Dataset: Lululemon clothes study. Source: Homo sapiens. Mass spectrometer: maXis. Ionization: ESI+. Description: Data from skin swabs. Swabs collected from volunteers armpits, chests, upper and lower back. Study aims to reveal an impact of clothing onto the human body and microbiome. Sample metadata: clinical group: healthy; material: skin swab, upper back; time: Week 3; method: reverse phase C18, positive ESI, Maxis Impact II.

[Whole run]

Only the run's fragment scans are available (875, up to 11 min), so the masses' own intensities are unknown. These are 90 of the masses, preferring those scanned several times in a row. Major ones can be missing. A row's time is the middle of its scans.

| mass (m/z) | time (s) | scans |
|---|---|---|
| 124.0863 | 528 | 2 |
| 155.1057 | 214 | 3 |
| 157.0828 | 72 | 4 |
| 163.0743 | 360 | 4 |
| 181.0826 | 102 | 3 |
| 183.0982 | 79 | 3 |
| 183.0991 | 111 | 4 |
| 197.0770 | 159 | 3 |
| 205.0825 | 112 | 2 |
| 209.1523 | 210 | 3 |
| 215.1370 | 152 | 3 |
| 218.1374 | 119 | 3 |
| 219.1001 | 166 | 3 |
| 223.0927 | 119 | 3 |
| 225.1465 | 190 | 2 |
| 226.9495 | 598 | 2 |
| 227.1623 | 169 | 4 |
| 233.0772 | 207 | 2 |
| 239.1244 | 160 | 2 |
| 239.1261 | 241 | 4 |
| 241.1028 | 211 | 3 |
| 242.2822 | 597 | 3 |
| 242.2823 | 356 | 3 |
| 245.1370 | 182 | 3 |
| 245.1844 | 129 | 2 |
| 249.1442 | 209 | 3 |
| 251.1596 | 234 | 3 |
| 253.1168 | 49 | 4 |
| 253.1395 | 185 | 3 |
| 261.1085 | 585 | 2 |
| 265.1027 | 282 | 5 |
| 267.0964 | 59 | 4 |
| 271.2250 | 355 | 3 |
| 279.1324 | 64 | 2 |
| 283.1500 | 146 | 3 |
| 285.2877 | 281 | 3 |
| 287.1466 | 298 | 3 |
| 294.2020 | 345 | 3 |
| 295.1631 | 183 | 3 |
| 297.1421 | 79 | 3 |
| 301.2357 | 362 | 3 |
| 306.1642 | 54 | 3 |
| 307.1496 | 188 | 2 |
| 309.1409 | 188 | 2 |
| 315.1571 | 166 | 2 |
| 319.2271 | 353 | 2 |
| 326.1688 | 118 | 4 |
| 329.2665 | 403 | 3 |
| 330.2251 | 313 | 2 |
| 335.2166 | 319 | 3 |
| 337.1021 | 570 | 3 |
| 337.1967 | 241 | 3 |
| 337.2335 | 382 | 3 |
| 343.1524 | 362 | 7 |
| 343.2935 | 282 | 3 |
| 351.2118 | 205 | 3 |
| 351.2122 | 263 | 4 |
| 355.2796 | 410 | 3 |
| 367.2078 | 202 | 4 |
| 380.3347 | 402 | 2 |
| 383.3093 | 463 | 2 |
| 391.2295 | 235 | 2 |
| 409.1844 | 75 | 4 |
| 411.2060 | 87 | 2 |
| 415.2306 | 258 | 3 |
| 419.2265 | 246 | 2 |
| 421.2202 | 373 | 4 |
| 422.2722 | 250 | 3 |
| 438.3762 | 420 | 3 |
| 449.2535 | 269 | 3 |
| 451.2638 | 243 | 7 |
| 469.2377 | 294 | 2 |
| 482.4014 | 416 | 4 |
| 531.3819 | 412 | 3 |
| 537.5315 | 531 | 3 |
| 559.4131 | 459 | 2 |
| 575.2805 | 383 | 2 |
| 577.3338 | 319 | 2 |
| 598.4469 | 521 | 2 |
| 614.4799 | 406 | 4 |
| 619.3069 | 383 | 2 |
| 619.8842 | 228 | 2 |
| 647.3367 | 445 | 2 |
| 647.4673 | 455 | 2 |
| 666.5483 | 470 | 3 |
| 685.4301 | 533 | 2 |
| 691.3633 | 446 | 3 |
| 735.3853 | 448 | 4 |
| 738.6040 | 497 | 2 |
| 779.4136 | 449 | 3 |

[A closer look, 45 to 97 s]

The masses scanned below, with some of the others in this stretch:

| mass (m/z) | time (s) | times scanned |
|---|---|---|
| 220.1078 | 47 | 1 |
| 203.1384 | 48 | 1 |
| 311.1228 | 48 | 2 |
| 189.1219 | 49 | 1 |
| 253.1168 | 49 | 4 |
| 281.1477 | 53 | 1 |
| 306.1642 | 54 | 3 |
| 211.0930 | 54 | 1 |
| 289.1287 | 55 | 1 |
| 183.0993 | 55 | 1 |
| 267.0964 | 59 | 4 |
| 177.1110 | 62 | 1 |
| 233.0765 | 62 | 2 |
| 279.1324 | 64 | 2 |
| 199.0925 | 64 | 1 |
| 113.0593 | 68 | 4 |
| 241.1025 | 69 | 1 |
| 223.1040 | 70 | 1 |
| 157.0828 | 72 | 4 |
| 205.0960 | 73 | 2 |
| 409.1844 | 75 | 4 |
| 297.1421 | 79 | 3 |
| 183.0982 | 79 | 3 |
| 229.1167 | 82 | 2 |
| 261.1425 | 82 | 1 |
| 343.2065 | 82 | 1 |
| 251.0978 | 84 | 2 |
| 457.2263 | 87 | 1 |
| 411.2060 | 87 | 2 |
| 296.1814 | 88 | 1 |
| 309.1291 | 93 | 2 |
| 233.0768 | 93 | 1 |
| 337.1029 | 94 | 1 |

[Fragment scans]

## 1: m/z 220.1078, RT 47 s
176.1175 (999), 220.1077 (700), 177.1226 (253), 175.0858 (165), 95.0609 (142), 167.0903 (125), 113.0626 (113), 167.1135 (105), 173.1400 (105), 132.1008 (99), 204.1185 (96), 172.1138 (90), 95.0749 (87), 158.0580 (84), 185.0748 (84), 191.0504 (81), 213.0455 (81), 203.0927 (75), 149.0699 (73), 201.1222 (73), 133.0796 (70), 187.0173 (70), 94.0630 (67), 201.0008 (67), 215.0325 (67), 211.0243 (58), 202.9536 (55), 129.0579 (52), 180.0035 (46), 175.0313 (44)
Mass differences fit CO2 to 176.1175, CH3NO to 175.0858. Candidate ion formulas, none certain: C11H14N3O2+, score 0.11.

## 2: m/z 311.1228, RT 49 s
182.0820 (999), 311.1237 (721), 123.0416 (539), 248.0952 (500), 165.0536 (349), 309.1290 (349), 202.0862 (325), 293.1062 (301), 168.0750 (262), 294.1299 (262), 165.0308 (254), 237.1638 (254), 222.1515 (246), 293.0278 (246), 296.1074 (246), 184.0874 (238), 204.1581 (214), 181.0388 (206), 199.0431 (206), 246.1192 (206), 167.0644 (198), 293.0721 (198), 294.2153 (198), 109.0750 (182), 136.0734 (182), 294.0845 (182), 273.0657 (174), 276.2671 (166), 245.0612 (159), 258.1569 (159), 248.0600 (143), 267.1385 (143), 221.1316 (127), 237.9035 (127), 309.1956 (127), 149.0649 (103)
[M+H]+ of C14H18N2O6; a weak lead is Glutamyltyrosine, NC(CCC(=O)NC(Cc1ccc(O)cc1)C(=O)O)C(=O)O or something close to it.

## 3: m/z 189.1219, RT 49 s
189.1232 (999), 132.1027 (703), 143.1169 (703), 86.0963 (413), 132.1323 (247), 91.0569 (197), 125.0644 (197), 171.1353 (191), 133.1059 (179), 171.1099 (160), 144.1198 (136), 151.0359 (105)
[M+H]+ of C8H16N2O3; probably Gly-Leu, CC(C)CC(NC(=O)CN)C(=O)O or a near isomer. (p = 0.75). Class: Carboxylic acids and derivatives. This scan alone may not settle the call.
Peak assignments:
  189.1232: precursor
  143.1169: C7H15N2O+
  132.1027: C6H14NO2+
  86.0963: C5H12N+

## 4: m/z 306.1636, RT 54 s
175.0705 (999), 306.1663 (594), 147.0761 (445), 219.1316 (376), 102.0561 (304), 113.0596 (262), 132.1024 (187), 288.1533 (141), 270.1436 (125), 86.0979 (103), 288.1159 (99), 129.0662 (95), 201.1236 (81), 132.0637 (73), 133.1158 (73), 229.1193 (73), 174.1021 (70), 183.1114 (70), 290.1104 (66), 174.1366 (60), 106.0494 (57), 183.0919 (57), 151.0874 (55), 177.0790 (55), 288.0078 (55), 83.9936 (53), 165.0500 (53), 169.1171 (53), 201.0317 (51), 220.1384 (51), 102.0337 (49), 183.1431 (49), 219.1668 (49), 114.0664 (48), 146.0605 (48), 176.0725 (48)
Ion C12H24N3O6+, likely [M+H]+ of C12H23N3O6; structure open. (p = 0.94). Class: Polypeptides.
Peak assignments:
  306.1663: precursor
  288.1533: C12H22N3O5+
  270.1436: C12H20N3O4+
  229.1193: C10H17N2O4+
  219.1316: C9H19N2O4+
  201.1236: C9H17N2O3+
  183.1114: C9H15N2O2+
  175.0705: C6H11N2O4+
  174.1021: C10H12N3+
  165.0500: C4H9N2O5+
  151.0874: C8H11N2O+
  147.0761: C5H11N2O3+
  146.0605: C9H8NO+
  132.1024: C6H14NO2+
  132.0637: C5H10NO3+
  129.0662: C5H9N2O2+
  114.0664: C4H8N3O+
  113.0596: C6H9O2+
  106.0494: C3H8NO3+
  102.0561: C4H8NO2+
  102.0337: C7H4N+
  86.0979: C5H12N+

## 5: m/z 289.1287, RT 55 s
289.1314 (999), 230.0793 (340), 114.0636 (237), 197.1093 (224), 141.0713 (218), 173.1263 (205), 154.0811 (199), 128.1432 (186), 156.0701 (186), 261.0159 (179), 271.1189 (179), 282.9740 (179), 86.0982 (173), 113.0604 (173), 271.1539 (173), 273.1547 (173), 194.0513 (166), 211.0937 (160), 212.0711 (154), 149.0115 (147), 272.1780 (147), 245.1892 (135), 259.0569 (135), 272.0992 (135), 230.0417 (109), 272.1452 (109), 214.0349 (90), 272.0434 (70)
Tentative composition C14H17N4O3+.

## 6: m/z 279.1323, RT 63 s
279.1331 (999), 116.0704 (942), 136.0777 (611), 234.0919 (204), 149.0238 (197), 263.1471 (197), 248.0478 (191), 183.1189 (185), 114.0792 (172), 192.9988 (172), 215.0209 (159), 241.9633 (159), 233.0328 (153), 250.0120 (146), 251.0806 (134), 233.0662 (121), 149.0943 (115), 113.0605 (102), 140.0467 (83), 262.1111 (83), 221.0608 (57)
[M+H]+ of C14H18N2O4; a weak lead is tyrosyl-proline, NC(Cc1ccc(O)cc1)C(=O)N1CCCC1C(=O)O or something close to it.

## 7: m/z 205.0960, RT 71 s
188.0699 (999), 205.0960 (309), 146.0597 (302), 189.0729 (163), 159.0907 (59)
Ion formula C11H13N2O2+; adduct and structure open. (p = 1.00). Class: Indoles and derivatives.
Peak assignments:
  205.0960: precursor
  188.0699: C11H10NO2+
  159.0907: C10H11N2+
  146.0597: C9H8NO+

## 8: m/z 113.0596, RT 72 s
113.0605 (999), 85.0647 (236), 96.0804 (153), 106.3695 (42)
Ion C6H9O2+, likely [M+H]+ of C6H8O2; structure open. This scan alone may not settle the call. (p = 0.85).
Ranked candidates for C6H8O2 [M+H]+:
  3-Methyl-1,2-cyclopentanedione, CC1CCC(=O)C1=O 0.11
  4-methyl-2-oxopent-3-enal, CC(C)=CC(=O)C=O 0.06
  2-methylpent-2-enedial, CC(C=O)=CCC=O 0.03
  other 0.80
Peak assignments:
  113.0605: precursor
  85.0647: C5H9O+

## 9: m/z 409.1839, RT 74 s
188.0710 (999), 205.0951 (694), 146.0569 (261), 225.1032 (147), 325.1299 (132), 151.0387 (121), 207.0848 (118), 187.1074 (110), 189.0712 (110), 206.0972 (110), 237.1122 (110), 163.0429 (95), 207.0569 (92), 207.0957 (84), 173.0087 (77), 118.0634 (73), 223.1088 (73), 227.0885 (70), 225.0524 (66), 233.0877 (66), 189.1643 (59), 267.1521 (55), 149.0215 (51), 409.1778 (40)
Tentative composition C22H25N4O4+. (p = 0.61).
Peak assignments:
  267.1521: C17H19N2O+
  225.1032: C14H13N2O+
  225.0524: C14H9O3+
  223.1088: C11H15N2O3+
  207.0569: C13H7N2O+
  189.1643: C14H21+
  189.0712: C15H9+
  188.0710: C11H10NO2+
  187.1074: C8H15N2O3+
  151.0387: C8H7O3+
  146.0569: C4H8N3O3+

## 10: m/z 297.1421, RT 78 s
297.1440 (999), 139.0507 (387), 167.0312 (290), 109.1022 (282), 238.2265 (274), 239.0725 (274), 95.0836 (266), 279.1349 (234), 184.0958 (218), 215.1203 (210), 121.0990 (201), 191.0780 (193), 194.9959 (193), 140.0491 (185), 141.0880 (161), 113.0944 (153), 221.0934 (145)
Tentative composition C14H21N2O5+. This spectrum alone may not be enough to confirm it. (p = 0.62).
Peak assignments:
  297.1440: precursor
  279.1349: C14H19N2O4+
  221.0934: C11H13N2O3+
  215.1203: C13H15N2O+
  184.0958: C9H14NO3+
  140.0491: C10H6N+
  139.0507: C6H7N2O2+
  121.0990: C4H13N2O2+
  113.0944: C7H13O+
  109.1022: C8H13+

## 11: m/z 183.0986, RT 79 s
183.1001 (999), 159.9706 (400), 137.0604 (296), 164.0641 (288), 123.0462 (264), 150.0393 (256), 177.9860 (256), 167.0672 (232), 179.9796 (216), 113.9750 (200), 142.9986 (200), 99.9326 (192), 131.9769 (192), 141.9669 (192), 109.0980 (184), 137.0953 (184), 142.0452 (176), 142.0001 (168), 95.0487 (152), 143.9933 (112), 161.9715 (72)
Reads as inorganic or metal-containing ion. This scan alone may not settle the call. (p = 0.77)

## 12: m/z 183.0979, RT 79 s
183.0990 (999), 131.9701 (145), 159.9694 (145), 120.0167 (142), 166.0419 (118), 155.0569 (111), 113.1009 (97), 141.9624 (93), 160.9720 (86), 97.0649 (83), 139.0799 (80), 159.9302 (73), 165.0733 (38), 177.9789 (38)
Reads as inorganic or metal-containing ion. This scan alone may not settle the call. (p = 0.78)

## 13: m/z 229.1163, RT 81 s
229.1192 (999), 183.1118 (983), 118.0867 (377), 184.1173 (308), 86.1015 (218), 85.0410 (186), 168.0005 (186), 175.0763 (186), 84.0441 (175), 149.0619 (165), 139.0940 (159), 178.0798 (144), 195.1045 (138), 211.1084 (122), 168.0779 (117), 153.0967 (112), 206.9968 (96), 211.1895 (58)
[M+H]+ of C10H16N2O4; a weak lead is Pyroglutamylvaline, CC(C)C(NC(=O)C1CCC(=O)N1)C(=O)O or something close to it. (p = 0.68). Class: Carboxylic acids and derivatives. This scan alone may not settle the call.
Ranked candidates for C10H16N2O4 [M+H]+:
  Pyroglutamylvaline, CC(C)C(NC(=O)C1CCC(=O)N1)C(=O)O 0.47
  other 0.53
Peak assignments:
  229.1192: precursor
  211.1084: C10H15N2O3+
  183.1118: C9H15N2O2+
  118.0867: C5H12NO2+
  85.0410: C3H5N2O+
  84.0441: C4H6NO+

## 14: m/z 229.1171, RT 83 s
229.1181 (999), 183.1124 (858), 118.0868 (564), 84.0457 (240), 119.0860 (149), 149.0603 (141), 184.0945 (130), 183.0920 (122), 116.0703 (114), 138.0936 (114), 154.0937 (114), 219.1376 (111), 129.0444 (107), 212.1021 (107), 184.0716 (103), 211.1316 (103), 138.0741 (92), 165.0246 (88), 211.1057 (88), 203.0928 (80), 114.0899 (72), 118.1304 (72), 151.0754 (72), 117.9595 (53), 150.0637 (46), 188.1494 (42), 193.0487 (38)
Ion C10H17N2O4+, likely [M+H]+ of C10H16N2O4; structure open. (p = 0.90). Class: Carboxylic acids and derivatives.
Ranked candidates for C10H16N2O4 [M+H]+:
  Pyroglutamylvaline, CC(C)C(NC(=O)C1CCC(=O)N1)C(=O)O 0.43
  other 0.57
Peak assignments:
  229.1181: precursor
  211.1057: C10H15N2O3+
  183.1124: C9H15N2O2+
  151.0754: C9H11O2+
  149.0603: C9H9O2+
  129.0444: C8H5N2+
  119.0860: C9H11+
  118.0868: C5H12NO2+
  116.0703: C5H10NO2+
  114.0899: C6H12NO+
  84.0457: C4H6NO+

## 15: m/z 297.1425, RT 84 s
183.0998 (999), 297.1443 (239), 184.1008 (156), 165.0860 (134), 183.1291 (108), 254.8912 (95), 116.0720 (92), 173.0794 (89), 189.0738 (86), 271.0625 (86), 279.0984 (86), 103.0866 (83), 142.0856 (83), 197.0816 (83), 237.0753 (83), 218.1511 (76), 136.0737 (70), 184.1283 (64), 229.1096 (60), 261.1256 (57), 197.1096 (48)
Small ions: 116.0720 C5H10NO2+, 103.0866 C4H11N2O+.

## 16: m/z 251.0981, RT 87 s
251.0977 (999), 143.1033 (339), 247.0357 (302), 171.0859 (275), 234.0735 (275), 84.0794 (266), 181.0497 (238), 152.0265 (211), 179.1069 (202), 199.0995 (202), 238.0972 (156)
Appears at about the same time as scan 13, and the two masses fit one molecule, C10H16N2O4, as [M+H]+ there and [M+Na]+ here. The ion is then C10H16N2NaO4+.

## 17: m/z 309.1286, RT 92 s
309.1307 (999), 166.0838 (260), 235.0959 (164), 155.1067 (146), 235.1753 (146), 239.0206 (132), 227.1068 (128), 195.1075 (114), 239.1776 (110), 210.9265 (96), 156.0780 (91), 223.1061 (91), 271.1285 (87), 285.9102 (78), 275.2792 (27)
Tentative composition C14H22NaO6+. Another ion of the same compound would help confirm this.

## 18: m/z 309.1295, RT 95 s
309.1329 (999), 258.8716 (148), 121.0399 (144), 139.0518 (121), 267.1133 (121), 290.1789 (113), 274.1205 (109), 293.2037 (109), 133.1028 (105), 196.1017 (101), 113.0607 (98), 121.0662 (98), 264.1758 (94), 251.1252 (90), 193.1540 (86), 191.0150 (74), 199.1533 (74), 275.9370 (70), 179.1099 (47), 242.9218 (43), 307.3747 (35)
Tentative composition C14H22NaO6+. Another ion of the same compound would help confirm this.

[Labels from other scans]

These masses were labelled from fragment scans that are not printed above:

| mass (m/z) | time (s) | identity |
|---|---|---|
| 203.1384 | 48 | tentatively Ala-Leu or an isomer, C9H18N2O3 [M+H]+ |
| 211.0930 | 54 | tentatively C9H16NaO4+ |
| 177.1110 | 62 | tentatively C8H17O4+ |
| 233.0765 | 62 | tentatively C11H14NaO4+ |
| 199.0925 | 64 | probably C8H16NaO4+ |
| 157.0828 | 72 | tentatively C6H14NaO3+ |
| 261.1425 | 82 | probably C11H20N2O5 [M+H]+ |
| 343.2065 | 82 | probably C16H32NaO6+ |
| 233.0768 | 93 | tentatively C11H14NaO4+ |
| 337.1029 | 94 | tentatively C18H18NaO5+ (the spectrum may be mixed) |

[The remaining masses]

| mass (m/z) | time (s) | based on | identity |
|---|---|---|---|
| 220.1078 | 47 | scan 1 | not assigned |
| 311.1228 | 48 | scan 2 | tentatively Glutamyltyrosine or an isomer, C14H18N2O6 [M+H]+ |
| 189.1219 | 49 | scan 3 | likely Gly-Leu or an isomer, C8H16N2O3 [M+H]+ |
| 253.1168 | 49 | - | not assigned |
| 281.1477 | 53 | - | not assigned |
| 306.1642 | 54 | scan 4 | probably C12H23N3O6 [M+H]+ |
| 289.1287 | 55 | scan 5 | tentatively C14H17N4O3+ |
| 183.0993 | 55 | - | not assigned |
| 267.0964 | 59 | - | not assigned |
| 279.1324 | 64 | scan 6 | tentatively tyrosyl-proline or an isomer, C14H18N2O4 [M+H]+ |
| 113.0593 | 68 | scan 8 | probably C6H8O2 [M+H]+ |
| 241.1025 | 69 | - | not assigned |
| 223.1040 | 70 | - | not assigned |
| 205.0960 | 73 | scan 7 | C11H13N2O2+ |
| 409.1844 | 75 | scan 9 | tentatively C22H25N4O4+ |
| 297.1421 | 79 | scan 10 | tentatively C14H21N2O5+ |
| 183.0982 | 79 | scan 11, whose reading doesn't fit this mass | not assigned |
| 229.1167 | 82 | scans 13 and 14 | tentatively Pyroglutamylvaline or an isomer, C10H16N2O4 [M+H]+ |
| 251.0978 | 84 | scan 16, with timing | probably [M+Na]+ of the molecule that gives 229.1167 (tentatively Pyroglutamylvaline or an isomer) |
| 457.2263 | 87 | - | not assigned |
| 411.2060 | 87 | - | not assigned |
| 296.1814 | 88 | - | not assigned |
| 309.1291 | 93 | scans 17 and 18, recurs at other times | tentatively C14H22NaO6+ (perhaps background, or a peak's tail) |

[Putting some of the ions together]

- At 82 s, 2 masses probably come from one molecule, tentatively Pyroglutamylvaline or an isomer (C10H16N2O4): 229.1167 [M+H]+ and 251.0978 [M+Na]+.